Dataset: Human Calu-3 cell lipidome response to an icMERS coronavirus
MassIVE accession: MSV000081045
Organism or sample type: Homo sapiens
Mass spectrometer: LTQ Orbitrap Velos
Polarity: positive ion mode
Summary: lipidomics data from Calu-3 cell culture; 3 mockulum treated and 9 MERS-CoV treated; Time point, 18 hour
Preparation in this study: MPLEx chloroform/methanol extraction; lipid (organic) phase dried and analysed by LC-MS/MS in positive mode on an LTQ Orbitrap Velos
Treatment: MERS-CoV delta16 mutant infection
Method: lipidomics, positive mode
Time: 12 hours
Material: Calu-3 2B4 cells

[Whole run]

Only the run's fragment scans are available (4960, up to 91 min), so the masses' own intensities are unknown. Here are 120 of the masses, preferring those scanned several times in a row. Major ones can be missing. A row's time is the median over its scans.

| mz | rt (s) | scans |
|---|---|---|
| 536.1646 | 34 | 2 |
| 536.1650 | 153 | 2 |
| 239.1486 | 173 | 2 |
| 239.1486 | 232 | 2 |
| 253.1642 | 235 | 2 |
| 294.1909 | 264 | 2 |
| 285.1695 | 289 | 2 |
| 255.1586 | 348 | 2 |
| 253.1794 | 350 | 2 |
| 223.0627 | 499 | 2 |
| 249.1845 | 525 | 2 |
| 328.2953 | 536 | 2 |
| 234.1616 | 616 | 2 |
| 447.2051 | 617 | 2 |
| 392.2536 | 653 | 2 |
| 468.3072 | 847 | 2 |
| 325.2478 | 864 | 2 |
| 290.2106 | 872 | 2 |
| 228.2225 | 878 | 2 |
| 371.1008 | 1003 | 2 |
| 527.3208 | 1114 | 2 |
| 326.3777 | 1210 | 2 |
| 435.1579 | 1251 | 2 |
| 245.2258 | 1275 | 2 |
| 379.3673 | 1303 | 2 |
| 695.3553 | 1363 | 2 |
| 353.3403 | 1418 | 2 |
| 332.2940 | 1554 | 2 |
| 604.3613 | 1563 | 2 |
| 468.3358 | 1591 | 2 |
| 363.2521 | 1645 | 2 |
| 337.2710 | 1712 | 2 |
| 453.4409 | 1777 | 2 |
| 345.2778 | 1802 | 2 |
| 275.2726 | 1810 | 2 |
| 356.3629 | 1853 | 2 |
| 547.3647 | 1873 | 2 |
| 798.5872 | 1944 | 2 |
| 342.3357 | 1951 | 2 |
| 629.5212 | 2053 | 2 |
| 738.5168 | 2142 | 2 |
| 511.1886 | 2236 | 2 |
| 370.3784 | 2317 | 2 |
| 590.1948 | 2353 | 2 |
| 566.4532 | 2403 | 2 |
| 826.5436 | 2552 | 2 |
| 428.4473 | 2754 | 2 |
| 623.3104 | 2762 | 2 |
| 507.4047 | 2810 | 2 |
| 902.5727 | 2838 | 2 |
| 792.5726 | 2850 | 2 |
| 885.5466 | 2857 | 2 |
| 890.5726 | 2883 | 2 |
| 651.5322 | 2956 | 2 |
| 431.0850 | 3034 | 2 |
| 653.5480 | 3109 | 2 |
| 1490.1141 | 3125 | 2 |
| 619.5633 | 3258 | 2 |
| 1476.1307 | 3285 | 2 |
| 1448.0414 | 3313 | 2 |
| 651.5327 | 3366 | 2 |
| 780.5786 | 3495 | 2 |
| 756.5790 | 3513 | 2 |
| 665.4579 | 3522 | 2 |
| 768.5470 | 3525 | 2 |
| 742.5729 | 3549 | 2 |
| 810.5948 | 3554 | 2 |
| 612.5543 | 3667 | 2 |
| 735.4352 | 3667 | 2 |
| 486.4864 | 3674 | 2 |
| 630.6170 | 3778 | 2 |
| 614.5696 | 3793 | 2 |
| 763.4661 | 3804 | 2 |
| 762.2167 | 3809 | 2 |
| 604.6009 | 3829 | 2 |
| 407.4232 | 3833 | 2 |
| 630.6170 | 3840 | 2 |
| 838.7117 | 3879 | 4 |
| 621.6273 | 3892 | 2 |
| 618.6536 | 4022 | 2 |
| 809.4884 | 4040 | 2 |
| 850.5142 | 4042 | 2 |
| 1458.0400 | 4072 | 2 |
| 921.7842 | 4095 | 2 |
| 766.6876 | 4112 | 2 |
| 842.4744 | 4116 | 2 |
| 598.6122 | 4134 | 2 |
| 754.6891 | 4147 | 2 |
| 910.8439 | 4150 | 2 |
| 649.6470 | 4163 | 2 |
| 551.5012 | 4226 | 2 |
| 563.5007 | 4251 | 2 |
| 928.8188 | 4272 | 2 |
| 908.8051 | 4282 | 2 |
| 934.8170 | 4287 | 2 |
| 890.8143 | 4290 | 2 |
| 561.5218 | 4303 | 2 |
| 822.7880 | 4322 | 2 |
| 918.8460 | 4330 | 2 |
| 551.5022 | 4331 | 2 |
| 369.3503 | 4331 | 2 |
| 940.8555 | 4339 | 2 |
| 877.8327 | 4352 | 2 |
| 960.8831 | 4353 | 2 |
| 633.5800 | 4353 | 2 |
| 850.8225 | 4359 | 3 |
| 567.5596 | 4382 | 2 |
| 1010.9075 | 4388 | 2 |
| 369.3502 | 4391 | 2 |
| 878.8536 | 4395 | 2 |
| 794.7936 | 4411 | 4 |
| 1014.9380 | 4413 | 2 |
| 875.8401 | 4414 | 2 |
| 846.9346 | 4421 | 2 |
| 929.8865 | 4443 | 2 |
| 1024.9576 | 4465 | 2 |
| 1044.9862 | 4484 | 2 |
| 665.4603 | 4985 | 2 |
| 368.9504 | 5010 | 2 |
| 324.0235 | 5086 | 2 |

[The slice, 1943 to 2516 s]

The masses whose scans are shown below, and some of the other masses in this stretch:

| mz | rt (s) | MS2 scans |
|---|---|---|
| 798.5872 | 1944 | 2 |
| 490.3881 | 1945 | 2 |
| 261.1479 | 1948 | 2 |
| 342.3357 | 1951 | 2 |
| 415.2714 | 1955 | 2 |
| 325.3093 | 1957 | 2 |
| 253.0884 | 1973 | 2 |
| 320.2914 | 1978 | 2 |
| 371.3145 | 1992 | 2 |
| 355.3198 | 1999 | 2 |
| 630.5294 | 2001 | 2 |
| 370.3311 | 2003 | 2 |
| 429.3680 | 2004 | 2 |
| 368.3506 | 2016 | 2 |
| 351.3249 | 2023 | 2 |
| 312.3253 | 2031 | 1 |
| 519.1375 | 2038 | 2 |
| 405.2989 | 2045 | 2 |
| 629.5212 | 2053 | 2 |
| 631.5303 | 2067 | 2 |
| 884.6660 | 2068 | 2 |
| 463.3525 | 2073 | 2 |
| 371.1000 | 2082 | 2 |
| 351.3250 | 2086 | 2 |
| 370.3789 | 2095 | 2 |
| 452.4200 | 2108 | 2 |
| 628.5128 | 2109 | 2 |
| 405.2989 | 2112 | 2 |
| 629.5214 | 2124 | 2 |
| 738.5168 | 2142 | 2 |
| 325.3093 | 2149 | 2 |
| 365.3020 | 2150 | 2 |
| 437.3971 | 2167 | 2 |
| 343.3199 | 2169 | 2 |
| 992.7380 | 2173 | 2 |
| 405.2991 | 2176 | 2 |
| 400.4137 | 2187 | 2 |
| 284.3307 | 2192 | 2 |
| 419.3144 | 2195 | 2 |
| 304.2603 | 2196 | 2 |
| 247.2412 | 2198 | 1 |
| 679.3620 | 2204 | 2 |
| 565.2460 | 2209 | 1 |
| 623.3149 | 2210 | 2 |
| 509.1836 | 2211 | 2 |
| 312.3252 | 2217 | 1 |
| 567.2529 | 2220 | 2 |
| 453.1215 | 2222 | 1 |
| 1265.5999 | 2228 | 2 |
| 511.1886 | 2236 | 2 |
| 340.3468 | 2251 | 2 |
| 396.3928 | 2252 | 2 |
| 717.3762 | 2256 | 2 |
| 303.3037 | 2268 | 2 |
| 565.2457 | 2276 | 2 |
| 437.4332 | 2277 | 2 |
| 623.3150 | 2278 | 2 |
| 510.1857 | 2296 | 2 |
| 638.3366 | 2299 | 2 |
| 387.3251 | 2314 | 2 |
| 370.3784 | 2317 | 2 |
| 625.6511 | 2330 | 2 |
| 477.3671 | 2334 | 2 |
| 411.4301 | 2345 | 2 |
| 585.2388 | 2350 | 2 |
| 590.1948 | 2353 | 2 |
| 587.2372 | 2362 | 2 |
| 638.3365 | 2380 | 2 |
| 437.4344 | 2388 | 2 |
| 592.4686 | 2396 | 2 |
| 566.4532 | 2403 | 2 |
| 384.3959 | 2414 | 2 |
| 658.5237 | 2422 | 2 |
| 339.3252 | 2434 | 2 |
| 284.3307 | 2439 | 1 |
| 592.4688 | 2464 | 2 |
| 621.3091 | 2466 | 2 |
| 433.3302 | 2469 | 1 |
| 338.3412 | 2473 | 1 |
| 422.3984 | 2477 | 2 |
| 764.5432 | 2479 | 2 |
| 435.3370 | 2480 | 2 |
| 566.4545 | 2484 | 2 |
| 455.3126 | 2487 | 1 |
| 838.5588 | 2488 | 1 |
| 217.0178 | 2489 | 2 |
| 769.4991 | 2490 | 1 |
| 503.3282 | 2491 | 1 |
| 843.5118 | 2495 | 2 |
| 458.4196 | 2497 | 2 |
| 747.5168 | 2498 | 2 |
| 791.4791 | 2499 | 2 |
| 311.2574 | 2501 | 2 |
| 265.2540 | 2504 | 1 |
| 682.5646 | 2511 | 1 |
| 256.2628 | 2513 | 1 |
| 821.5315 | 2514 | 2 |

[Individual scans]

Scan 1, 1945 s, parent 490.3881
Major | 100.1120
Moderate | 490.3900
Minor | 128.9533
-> Ion formula probably C30H52NO4+. This scan alone may not settle the call. Estimated probability 0.88.

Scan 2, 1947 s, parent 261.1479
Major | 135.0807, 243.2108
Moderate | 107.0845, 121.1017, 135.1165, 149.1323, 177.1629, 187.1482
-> Ion formula probably C16H21O3+. Estimated probability 0.81.
Fragment ions: 121.1017: C9H13+; 135.0807: C9H11O+; 135.1165: C10H15+; 149.1323: C11H17+; 187.1482: C14H19+ (loss of C2H2O3)

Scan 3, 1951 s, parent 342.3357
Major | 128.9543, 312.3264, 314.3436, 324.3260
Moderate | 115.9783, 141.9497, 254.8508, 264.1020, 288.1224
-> Composition C21H44NO2+; not identified further.

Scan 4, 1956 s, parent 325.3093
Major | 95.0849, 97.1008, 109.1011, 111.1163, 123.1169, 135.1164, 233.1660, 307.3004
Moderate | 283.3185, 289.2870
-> Ion C21H41O2+, likely [M+H]+ of C21H40O2; structure open. Estimated probability 0.77.
Fragment ions: 95.0849: C7H11+; 97.1008: C7H13+; 109.1011: C8H13+; 111.1163: C8H15+; 123.1169: C9H15+; 135.1164: C10H15+; 307.3004: C21H39O+ (loss of H2O)

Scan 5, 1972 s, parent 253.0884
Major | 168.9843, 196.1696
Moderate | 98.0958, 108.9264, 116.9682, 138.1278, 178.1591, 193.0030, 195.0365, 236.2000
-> Formula: undetermined. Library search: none.

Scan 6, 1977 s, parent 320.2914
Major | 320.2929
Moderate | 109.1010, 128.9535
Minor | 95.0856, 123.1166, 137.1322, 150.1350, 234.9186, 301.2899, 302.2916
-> Ion formula probably C19H39NNaO+. Another ion of the same compound would help confirm this.

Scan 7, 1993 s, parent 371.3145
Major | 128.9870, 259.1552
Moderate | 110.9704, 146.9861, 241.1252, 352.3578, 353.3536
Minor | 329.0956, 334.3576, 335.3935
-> Composition C22H43O4+; not identified further. This scan alone may not settle the call. Some main peaks are unassigned, so the spectrum may be mixed.

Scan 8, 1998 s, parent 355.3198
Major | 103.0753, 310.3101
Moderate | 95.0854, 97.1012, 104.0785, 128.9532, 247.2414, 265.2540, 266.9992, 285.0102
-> Ion C22H43O3+, likely [M+H]+ of C22H42O3; structure open. Estimated probability 0.88. Likely class: Fatty Acyls.
Structure candidates for C22H42O3 [M+H]+, most likely first: 2-hydroxybutyl (Z)-octadec-9-enoate, CCCCCCCCC=CCCCCCCCC(=O)OCC(O)CC 0.21; 3-hydroxybutyl (Z)-octadec-9-enoate, CCCCCCCCC=CCCCCCCCC(=O)OCCC(C)O 0.03; none of these 0.76
Fragment ions: 95.0854: C7H11+; 97.1012: C7H13+; 103.0753: C5H11O2+; 265.2540: C18H33O+ (loss of C4H10O2)

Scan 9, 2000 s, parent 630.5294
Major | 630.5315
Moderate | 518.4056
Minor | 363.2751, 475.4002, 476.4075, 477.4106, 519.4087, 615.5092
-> Reads as inorganic or metal-containing ion. This scan alone may not settle the call. Estimated probability 0.77.

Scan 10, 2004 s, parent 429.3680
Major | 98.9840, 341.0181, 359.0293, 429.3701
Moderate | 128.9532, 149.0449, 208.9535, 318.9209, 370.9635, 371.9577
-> Reads as siloxane background ion. Estimated probability 0.95.

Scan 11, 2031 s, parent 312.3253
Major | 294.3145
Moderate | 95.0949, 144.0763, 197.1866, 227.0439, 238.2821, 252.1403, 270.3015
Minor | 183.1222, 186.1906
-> Composition C20H42NO+; not identified further. Estimated probability 0.93.
Fragment ions: 294.3145: C20H40N+ (loss of H2O)

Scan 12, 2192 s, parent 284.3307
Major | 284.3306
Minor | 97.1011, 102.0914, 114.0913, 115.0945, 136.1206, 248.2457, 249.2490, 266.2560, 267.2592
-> Ion formula probably C19H42N+. This scan alone may not settle the call.

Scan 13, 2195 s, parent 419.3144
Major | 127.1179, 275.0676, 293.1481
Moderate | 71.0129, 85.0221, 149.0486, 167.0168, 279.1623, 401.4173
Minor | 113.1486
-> Composition C26H43O4+; not identified further. This scan alone may not settle the call. Some main peaks are unassigned, so the spectrum may be mixed.

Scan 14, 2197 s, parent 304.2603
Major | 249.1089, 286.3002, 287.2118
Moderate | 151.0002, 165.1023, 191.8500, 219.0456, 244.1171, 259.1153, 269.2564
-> Ion formula probably C18H35NNaO+. Another ion of the same compound would help confirm this. Some main peaks are unassigned, so the spectrum may be mixed.

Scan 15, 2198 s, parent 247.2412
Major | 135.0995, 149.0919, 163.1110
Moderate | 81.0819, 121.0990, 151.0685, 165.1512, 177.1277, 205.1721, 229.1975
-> Composition C18H31+; not identified further. This scan alone may not settle the call. Some main peaks are unassigned, so the spectrum may be mixed.

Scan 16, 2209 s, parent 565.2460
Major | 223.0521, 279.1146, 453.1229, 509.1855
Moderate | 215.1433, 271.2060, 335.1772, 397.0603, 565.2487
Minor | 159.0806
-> Ion formula probably C29H43O7P2+. Estimated probability 0.58.
Fragment ions: 159.0806: C11H11O+; 215.1433: C15H19O+; 223.0521: C11H12O3P+; 271.2060: C19H27O+; 279.1146: C15H20O3P+; 335.1772: C19H28O3P+; 397.0603: C17H19O7P2+; 453.1229: C21H27O7P2+; 509.1855: C25H35O7P2+ (loss of C4H8); 565.2487: C29H43O7P2+ precursor

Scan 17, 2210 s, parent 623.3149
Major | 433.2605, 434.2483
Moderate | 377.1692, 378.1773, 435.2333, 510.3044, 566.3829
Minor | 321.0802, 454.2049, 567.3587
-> Ion formula probably C33H51O7P2+. The selected precursor is its M+2 isotope peak. Estimated probability 0.69.

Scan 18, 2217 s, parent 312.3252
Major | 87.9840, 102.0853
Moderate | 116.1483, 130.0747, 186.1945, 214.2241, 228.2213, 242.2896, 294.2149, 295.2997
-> Ion formula probably C20H42NO+.

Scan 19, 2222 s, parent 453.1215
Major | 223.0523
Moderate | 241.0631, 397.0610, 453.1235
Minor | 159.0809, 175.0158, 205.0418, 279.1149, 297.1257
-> Precursor loses C4H8 to 397.0610. Formula candidates: C21H27O7P2+, score 0.32. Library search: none.

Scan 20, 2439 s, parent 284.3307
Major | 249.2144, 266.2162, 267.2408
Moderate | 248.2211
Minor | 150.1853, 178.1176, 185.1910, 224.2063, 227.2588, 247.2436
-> Ion formula probably C19H42N+. Some main peaks are unassigned, so the spectrum may be mixed.

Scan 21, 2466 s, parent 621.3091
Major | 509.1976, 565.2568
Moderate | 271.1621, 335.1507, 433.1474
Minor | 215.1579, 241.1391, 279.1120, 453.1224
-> Composition C33H51O7P2+; not identified further. This scan alone may not settle the call. Some main peaks are unassigned, so the spectrum may be mixed.

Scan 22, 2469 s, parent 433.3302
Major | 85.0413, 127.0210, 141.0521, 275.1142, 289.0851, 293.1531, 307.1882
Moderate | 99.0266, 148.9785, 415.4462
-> Ion formula probably C27H45O4+. This scan alone may not settle the call. Some main peaks are unassigned, so the spectrum may be mixed.

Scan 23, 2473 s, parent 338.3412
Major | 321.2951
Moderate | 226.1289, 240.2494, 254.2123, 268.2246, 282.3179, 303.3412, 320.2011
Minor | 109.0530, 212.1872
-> Ion formula probably C22H44NO+. This scan alone may not settle the call. Some main peaks are unassigned, so the spectrum may be mixed.

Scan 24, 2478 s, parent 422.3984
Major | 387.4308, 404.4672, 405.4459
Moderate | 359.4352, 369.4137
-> Ion formula probably C27H52NO2+. This scan alone may not settle the call. Some main peaks are unassigned, so the spectrum may be mixed.

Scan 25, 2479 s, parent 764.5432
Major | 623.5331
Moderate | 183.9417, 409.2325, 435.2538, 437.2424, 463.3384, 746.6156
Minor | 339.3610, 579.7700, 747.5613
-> Ion formula probably C40H79NO10P+. This scan alone may not settle the call.

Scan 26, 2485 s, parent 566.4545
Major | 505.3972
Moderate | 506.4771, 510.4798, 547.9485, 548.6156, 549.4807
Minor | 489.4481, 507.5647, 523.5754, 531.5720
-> Composition C30H65NO6P+; not identified further. This scan alone may not settle the call.

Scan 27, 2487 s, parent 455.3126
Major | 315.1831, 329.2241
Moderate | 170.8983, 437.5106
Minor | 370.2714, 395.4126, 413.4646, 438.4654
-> Ion formula probably C27H44NaO4+. This scan alone may not settle the call.

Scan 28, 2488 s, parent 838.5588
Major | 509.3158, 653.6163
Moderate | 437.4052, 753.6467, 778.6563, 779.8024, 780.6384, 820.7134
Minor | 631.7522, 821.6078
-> Ion formula probably C46H81NO10P+. This scan alone may not settle the call.

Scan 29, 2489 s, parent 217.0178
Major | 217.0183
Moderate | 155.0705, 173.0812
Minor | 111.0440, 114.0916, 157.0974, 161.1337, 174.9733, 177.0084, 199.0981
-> Low-mass fragments fit 111.0440 C6H7O2+. Formula: undetermined. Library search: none.

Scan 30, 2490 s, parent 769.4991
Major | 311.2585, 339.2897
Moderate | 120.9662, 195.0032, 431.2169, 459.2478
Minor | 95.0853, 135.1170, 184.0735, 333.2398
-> Ion formula probably C40H75NaO10P+. Estimated probability 0.69. Likely class: Glycerophospholipids.
Fragment ions: 95.0853: C7H11+; 135.1170: C10H15+; 195.0032: C3H9NaO6P+; 311.2585: C19H35O3+; 333.2398: C19H34NaO3+; 339.2897: C21H39O3+; 431.2169: C19H37NaO7P+; 459.2478: C21H41NaO7P+

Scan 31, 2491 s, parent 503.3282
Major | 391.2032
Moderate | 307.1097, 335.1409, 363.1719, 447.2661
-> Tentatively bis(2,4-ditert-butylphenyl) ethyl phosphate, CCOP(=O)(Oc1ccc(C(C)(C)C)cc1C(C)(C)C)Oc1ccc(C(C)(C)C)cc1C(C)(C)C (C30H47O4P, [M+H]+). Estimated probability 0.65. Likely class: Organic phosphoric acids and derivatives.
Structure candidates for C30H47O4P [M+H]+, most likely first: bis(2,4-ditert-butylphenyl) ethyl phosphate, CCOP(=O)(Oc1ccc(C(C)(C)C)cc1C(C)(C)C)Oc1ccc(C(C)(C)C)cc1C(C)(C)C 0.65; none of these 0.35
Fragment ions: 307.1097: C16H20O4P+; 335.1409: C18H24O4P+; 363.1719: C20H28O4P+; 391.2032: C22H32O4P+; 447.2661: C26H40O4P+ (loss of C4H8)

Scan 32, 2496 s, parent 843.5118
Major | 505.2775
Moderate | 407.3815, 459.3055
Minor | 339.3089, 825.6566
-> Ion formula probably C46H77NaO10P+. This scan alone may not settle the call.

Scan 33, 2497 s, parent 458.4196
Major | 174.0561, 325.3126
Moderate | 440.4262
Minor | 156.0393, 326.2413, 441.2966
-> Composition C27H56NO4+; not identified further. This scan alone may not settle the call.

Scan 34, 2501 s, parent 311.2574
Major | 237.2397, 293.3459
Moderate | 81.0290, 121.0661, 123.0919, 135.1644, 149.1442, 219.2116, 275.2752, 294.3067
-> Composition C19H35O3+; not identified further. This scan alone may not settle the call. Some main peaks are unassigned, so the spectrum may be mixed.

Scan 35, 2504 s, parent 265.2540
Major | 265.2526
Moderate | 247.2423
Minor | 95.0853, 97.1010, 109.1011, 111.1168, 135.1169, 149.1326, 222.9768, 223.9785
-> Low-mass fragments fit 149.1326 C11H17+, 135.1169 C10H15+, 111.1168 C8H15+, 109.1011 C8H13+, 97.1010 C7H13+, 95.0853 C7H11+. Formula: undetermined. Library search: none.

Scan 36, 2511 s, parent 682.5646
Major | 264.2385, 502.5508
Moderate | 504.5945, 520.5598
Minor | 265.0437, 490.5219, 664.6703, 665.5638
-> Reads as inorganic or metal-containing ion. Estimated probability 0.80.

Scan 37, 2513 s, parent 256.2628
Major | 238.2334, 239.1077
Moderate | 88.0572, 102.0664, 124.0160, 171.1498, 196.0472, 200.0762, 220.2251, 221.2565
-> Ion formula probably C16H34NO+. Some main peaks are unassigned, so the spectrum may be mixed.

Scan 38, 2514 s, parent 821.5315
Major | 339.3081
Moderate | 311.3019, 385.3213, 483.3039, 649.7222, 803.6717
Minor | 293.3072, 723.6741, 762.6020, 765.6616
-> Ion formula probably C46H78O10P+. This scan alone may not settle the call. Some main peaks are unassigned, so the spectrum may be mixed.

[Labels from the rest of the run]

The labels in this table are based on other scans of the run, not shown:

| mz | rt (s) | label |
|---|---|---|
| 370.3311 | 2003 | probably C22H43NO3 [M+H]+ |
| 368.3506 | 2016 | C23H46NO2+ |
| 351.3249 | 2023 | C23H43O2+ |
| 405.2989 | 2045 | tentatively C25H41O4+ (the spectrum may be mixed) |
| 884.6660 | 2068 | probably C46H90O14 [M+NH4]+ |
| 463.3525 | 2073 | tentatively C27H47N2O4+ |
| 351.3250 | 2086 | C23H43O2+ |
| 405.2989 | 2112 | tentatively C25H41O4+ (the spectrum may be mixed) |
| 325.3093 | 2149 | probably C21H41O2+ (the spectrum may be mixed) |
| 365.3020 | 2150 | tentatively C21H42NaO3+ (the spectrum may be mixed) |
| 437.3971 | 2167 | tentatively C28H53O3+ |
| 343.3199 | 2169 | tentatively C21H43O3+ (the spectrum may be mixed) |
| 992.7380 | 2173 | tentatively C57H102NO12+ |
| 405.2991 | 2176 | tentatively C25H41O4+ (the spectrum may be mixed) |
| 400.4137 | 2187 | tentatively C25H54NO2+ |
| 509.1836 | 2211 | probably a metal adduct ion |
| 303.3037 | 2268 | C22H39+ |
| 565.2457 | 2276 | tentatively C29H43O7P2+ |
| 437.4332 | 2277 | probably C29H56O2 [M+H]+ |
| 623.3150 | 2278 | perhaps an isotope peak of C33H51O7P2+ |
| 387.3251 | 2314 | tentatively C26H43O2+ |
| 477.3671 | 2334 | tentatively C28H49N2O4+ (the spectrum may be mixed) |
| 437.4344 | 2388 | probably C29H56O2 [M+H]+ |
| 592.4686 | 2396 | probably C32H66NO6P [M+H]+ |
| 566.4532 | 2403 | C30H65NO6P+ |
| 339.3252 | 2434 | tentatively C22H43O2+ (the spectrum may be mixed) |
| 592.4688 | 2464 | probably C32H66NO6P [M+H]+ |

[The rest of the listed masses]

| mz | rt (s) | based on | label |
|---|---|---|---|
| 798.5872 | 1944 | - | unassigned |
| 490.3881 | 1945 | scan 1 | tentatively C30H52NO4+ |
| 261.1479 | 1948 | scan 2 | tentatively C16H21O3+ |
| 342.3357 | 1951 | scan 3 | probably C21H44NO2+ |
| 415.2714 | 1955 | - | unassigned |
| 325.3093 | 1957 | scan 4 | probably C21H40O2 [M+H]+ |
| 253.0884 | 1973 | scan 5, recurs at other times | unassigned (perhaps background, or a peak's tail) |
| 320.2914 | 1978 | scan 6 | tentatively C19H39NNaO+ |
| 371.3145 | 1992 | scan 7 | probably C22H43O4+ (the spectrum may be mixed) |
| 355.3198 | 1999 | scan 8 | probably C22H42O3 [M+H]+ |
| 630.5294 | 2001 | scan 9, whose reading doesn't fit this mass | unassigned |
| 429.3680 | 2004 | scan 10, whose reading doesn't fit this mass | unassigned |
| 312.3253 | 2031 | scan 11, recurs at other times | C20H42NO+ (perhaps background, or a peak's tail) |
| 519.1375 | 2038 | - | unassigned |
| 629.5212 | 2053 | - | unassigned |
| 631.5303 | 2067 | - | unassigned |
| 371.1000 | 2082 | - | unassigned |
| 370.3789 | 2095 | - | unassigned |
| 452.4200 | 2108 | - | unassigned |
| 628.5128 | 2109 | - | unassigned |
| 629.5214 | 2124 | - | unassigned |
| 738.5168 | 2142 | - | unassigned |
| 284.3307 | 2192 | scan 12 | tentatively C19H42N+ |
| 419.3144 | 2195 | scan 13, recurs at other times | probably C26H43O4+ (the spectrum may be mixed) (perhaps background, or a peak's tail) |
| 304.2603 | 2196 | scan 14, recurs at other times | tentatively C18H35NNaO+ (the spectrum may be mixed) (perhaps background, or a peak's tail) |
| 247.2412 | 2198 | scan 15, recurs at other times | probably C18H31+ (the spectrum may be mixed) (perhaps background, or a peak's tail) |
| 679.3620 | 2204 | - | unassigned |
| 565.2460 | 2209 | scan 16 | tentatively C29H43O7P2+ |
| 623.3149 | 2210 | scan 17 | perhaps an isotope peak of C33H51O7P2+ |
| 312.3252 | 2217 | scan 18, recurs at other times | tentatively C20H42NO+ (perhaps background, or a peak's tail) |
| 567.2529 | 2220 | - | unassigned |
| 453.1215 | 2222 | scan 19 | unassigned |
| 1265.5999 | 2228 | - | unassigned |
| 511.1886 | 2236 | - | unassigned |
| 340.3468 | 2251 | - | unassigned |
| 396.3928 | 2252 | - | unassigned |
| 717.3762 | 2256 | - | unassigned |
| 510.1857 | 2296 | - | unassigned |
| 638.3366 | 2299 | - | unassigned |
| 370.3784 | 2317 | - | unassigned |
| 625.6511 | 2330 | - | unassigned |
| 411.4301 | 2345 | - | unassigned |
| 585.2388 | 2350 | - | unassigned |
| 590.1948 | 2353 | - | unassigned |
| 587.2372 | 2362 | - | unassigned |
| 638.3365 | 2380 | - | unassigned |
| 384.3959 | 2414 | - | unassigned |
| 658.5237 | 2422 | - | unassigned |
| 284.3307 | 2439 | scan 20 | tentatively C19H42N+ (the spectrum may be mixed) |
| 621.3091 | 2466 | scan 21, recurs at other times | probably C33H51O7P2+ (the spectrum may be mixed) (perhaps background, or a peak's tail) |
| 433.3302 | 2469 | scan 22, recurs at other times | tentatively C27H45O4+ (the spectrum may be mixed) (perhaps background, or a peak's tail) |
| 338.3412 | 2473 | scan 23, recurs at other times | tentatively C22H44NO+ (the spectrum may be mixed) (perhaps background, or a peak's tail) |
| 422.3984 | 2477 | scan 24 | tentatively C27H52NO2+ (the spectrum may be mixed) |
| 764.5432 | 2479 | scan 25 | tentatively C40H79NO10P+ |
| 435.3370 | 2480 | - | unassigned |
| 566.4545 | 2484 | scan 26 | probably C30H65NO6P+ |
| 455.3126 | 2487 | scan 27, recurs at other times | tentatively C27H44NaO4+ (perhaps background, or a peak's tail) |
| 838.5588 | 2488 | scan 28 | tentatively C46H81NO10P+ |
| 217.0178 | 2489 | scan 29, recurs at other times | unassigned (perhaps background, or a peak's tail) |
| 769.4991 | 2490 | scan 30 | tentatively C40H75NaO10P+ |
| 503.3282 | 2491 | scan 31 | tentatively bis(2,4-ditert-butylphenyl) ethyl phosphate, C30H47O4P [M+H]+, usually a lab contaminant |
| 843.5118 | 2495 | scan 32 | tentatively C46H77NaO10P+ |
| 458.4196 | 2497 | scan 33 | probably C27H56NO4+ |
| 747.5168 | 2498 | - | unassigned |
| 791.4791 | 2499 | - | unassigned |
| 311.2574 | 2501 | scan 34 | probably C19H35O3+ (the spectrum may be mixed) |
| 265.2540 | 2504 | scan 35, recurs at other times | unassigned (perhaps background, or a peak's tail) |
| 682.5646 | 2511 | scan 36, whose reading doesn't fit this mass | unassigned |
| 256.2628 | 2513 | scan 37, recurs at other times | tentatively C16H34NO+ (the spectrum may be mixed) (perhaps background, or a peak's tail) |
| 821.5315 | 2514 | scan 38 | tentatively C46H78O10P+ (the spectrum may be mixed) |